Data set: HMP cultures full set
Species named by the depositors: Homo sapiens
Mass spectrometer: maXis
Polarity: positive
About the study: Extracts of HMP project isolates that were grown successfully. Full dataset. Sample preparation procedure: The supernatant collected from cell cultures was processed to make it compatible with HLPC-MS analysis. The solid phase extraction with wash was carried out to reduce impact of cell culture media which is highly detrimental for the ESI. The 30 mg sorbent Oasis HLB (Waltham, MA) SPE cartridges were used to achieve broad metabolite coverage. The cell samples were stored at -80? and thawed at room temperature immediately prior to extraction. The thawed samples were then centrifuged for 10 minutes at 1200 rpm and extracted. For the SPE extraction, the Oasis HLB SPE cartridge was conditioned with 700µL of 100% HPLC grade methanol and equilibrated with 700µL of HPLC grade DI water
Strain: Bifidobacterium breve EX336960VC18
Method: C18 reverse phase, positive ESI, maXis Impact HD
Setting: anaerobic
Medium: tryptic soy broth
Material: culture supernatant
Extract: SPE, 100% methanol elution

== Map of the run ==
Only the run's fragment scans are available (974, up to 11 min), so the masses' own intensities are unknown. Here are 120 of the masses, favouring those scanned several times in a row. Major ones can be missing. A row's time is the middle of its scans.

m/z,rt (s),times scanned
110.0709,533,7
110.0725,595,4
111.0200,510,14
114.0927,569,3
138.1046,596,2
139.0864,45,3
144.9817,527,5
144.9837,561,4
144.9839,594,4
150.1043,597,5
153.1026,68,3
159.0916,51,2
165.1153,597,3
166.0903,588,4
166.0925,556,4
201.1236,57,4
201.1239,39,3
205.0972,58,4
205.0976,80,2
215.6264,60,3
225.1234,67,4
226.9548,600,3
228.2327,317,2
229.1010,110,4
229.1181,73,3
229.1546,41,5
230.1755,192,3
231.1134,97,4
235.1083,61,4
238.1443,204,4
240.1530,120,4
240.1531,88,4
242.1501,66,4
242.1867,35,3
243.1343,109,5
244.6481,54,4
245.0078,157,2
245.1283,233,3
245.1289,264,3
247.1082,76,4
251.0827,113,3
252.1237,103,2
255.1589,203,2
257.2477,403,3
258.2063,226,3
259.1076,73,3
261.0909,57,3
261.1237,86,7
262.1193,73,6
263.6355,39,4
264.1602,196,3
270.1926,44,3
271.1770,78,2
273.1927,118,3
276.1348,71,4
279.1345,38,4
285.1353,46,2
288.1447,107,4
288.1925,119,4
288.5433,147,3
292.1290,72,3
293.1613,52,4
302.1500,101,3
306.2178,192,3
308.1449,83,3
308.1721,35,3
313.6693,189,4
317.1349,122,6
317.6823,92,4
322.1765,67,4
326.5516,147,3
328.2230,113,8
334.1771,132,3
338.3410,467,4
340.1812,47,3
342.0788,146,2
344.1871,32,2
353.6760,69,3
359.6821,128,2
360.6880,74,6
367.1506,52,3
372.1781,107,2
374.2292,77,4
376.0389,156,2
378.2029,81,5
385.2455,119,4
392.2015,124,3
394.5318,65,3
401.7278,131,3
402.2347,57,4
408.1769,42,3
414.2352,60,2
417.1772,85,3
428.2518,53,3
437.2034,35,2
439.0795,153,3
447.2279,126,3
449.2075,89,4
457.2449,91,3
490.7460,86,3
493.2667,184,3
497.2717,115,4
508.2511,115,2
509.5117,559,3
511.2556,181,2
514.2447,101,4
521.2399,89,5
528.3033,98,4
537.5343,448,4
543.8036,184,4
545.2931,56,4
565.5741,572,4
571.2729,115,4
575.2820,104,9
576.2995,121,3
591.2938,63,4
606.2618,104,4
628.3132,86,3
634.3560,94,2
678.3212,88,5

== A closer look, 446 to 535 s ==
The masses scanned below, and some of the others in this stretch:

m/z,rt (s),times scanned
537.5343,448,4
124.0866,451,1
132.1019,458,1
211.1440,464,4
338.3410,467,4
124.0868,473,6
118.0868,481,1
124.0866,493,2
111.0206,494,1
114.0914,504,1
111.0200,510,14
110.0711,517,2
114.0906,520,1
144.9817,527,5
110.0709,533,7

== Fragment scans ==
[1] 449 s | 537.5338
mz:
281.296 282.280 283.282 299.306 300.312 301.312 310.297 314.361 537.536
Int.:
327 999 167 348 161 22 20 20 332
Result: Tentatively N-[2-(hexadecanoylamino)ethyl]hexadecanamide, CCCCCCCCCCCCCCCC(=O)NCCNC(=O)CCCCCCCCCCCCCCC or a related isomer (C34H68N2O2, [M+H]+). Class: Fatty Acyls.
Fragment ions:
- m/z 537.536 C34H69N2O2+ precursor
- m/z 299.306 C18H39N2O+
- m/z 282.280 C18H36NO+
- m/z 281.296 C18H37N2+

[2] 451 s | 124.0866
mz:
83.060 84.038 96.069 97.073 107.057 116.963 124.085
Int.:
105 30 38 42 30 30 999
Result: The ion is C6H10N3+. This scan alone may not settle the call.
Fragment ions:
- m/z 124.085 C6H10N3+ precursor
- m/z 83.060 C4H7N2+ (C2H3N lost)

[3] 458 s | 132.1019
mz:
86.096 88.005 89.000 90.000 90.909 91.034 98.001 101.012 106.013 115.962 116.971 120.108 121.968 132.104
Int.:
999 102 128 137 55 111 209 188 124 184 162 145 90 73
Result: Likely formula C6H13NO2 ([M+H]+, ion C6H14NO2+). Much of the strong signal is not assigned to this ion.

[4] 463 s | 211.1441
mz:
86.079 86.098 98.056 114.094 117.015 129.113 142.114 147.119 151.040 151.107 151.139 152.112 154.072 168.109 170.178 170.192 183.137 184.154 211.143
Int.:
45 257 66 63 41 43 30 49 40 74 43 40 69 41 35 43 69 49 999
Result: Likely formula C11H18N2O2 ([M+H]+, ion C11H19N2O2+).

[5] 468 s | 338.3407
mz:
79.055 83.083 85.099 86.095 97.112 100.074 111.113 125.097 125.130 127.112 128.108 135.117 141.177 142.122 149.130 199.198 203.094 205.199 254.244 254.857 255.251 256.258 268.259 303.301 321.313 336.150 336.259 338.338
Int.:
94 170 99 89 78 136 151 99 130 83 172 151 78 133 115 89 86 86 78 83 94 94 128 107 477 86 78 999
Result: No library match. No formula scored well. Precursor loses NH3 to 321.313. Fragments with one fitting formula: 135.117 C10H15+, 128.108 C7H14NO+, 125.097 C8H13O+, 86.095 C5H12N+, 79.055 C6H7+. Possible markers: 86.095 (leucine or isoleucine immonium).

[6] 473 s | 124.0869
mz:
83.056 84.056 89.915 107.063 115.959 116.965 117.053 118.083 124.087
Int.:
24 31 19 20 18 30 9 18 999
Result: Likely formula C6H9N3 ([M+H]+, ion C6H10N3+).

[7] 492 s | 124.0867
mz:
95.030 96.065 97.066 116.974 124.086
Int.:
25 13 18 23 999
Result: Likely formula C6H9N3 ([M+H]+, ion C6H10N3+).

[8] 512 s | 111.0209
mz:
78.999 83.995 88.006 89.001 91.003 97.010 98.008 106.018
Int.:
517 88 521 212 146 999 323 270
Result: Ion formula probably C2H8O3P+. This scan alone may not settle the call. Much of the strong signal is not assigned to this ion.

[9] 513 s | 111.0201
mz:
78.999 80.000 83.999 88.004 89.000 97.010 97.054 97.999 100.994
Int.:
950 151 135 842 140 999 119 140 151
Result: Ion formula probably C2H8O3P+. This scan alone may not settle the call. Much of the strong signal is not assigned to this ion.

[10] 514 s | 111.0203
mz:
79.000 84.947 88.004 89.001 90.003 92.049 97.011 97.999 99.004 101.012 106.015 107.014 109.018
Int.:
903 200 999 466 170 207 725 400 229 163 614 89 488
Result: Ion formula probably C2H8O3P+. This scan alone may not settle the call. Much of the strong signal is not assigned to this ion.

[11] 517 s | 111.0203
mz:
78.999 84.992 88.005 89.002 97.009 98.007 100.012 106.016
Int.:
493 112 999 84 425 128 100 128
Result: Ion formula probably C2H8O3P+. This scan alone may not settle the call. Much of the strong signal is not assigned to this ion.

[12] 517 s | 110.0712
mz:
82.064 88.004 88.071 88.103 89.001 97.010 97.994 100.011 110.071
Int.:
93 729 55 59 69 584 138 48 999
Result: Ion formula probably C5H8N3+.

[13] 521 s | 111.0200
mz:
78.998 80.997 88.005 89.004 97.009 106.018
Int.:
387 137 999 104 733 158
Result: Ion formula probably C2H8O3P+. This scan alone may not settle the call. Much of the strong signal is not assigned to this ion.

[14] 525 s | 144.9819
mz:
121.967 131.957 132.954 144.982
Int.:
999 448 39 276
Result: Ion formula probably C2H7ClO3P+. Much of the strong signal is not assigned to this ion.

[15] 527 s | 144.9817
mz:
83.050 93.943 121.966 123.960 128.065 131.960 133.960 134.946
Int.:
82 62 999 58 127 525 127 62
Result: Likely inorganic or metal-containing ion.

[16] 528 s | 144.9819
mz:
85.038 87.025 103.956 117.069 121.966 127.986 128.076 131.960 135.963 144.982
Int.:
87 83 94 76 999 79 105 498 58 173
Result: Likely inorganic or metal-containing ion.

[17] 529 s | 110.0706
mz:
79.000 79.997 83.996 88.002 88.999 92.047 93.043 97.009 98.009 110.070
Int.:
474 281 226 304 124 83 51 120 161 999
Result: The ion is C5H8N3+. This scan alone may not settle the call.

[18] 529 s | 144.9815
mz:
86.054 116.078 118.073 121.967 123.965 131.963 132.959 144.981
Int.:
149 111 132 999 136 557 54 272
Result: Likely inorganic or metal-containing ion.

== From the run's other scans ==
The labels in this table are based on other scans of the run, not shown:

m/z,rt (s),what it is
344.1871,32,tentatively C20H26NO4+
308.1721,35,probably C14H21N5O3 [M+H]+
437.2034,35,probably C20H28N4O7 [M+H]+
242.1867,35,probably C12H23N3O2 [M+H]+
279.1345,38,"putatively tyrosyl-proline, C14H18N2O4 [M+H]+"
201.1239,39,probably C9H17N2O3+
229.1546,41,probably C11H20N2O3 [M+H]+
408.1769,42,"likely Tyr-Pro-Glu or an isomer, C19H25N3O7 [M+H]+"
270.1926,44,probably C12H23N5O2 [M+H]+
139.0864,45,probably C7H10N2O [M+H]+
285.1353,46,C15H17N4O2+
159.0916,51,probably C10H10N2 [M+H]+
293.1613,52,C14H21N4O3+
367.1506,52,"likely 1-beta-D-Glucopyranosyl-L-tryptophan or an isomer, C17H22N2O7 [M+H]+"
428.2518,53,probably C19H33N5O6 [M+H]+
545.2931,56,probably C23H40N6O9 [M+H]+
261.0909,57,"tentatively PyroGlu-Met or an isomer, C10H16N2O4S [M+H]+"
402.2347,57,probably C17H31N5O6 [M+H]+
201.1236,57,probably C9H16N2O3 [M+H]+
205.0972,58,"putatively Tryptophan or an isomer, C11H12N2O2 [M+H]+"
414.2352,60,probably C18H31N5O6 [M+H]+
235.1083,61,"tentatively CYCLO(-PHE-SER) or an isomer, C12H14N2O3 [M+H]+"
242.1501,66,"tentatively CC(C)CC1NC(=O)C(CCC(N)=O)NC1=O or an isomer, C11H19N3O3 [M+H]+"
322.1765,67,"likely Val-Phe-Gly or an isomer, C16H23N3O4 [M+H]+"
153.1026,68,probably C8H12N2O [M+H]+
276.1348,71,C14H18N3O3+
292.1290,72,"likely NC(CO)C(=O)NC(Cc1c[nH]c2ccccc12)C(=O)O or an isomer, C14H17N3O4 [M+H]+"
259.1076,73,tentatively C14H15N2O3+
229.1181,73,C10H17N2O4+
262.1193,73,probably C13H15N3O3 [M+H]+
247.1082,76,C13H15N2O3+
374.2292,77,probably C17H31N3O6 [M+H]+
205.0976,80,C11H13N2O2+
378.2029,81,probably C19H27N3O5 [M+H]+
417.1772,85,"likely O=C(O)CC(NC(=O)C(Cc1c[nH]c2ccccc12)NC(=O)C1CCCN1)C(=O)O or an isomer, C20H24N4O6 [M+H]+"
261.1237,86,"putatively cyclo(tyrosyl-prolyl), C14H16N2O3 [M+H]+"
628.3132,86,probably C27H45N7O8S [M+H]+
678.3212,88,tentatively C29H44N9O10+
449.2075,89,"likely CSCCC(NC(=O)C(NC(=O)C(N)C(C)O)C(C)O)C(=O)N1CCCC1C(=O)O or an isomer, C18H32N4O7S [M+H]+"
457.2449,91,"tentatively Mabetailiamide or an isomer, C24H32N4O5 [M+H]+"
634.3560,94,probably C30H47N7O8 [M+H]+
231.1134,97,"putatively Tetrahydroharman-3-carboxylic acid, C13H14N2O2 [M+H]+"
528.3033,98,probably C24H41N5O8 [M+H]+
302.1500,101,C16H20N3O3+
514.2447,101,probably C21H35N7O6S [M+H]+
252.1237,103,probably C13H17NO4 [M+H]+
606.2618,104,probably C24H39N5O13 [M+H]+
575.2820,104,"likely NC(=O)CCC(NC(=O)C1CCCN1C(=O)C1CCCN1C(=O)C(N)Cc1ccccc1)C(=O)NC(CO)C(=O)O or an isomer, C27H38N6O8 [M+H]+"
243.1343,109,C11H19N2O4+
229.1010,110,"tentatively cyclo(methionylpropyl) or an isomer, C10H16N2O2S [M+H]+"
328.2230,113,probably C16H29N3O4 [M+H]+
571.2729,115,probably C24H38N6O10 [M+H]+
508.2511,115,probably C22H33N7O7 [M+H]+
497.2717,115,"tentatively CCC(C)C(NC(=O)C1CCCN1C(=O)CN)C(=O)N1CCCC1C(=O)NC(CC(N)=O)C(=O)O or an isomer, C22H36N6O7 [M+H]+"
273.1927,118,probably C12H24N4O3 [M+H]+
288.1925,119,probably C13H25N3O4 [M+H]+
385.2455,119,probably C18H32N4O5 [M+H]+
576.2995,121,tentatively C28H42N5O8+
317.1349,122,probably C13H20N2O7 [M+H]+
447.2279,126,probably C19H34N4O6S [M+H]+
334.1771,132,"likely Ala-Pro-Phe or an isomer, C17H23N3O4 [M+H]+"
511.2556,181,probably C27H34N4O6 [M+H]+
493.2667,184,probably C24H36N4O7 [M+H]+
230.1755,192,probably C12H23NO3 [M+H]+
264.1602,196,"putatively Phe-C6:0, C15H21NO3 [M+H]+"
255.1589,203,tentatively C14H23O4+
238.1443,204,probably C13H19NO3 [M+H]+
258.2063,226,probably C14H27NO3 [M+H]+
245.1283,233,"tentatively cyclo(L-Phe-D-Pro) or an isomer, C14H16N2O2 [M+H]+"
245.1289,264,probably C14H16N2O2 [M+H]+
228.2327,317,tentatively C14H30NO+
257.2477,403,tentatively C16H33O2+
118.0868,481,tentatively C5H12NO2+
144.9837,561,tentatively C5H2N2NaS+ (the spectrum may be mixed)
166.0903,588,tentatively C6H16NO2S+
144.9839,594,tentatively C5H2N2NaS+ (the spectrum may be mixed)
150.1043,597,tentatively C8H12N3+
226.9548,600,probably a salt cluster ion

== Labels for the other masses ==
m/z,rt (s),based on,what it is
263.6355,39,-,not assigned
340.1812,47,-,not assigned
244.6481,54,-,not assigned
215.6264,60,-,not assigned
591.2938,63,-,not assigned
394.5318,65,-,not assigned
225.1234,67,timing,probably [M+H-NH3]+ of the molecule that gives 242.1501 (tentatively CC(C)CC1NC(=O)C(CCC(N)=O)NC1=O or an isomer)
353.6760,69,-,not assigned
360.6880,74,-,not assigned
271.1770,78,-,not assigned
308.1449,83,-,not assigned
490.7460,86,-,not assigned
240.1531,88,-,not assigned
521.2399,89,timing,probably [2M+H]+ of the molecule that gives 261.1237 (putatively cyclo(tyrosyl-prolyl))
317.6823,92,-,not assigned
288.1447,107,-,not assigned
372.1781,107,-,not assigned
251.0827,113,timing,probably [M+Na]+ of the molecule that gives 229.1010 (tentatively cyclo(methionylpropyl) or an isomer)
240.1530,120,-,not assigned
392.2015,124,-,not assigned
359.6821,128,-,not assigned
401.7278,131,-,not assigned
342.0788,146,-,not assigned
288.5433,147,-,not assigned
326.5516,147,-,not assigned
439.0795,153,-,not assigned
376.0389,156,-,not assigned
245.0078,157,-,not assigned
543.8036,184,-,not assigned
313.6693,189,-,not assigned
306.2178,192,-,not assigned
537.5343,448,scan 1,"tentatively N-[2-(hexadecanoylamino)ethyl]hexadecanamide or an isomer, C34H68N2O2 [M+H]+, usually a lab contaminant"
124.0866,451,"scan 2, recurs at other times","probably C6H10N3+ (perhaps background, or a peak's tail)"
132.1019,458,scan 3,probably C6H13NO2 [M+H]+ (the spectrum may be mixed)
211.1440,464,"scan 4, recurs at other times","probably C11H18N2O2 [M+H]+ (perhaps background, or a peak's tail)"
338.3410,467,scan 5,not assigned
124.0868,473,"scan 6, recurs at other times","probably C6H9N3 [M+H]+ (perhaps background, or a peak's tail)"
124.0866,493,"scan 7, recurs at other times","probably C6H9N3 [M+H]+ (perhaps background, or a peak's tail)"
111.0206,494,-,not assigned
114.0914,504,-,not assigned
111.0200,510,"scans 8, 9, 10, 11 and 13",tentatively C2H8O3P+ (the spectrum may be mixed)
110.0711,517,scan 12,tentatively C5H8N3+
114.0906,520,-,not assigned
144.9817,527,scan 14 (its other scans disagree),tentatively C2H7ClO3P+ (the spectrum may be mixed)
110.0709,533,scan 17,probably C5H8N3+
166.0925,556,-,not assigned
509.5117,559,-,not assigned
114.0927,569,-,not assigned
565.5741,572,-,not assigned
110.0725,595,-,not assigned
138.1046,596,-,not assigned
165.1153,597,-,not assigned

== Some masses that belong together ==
- At 66 s, 2 masses probably come from one molecule, tentatively CC(C)CC1NC(=O)C(CCC(N)=O)NC1=O or an isomer (C11H19N3O3): 242.1501 [M+H]+ and 225.1234 [M+H-NH3]+.
- At 86 s, 2 masses probably come from one molecule, putatively cyclo(tyrosyl-prolyl) (C14H16N2O3): 261.1237 [M+H]+ and 521.2399 [2M+H]+.
- At 110 s, 2 masses probably come from one molecule, tentatively cyclo(methionylpropyl) or an isomer (C10H16N2O2S): 229.1010 [M+H]+ and 251.0827 [M+Na]+.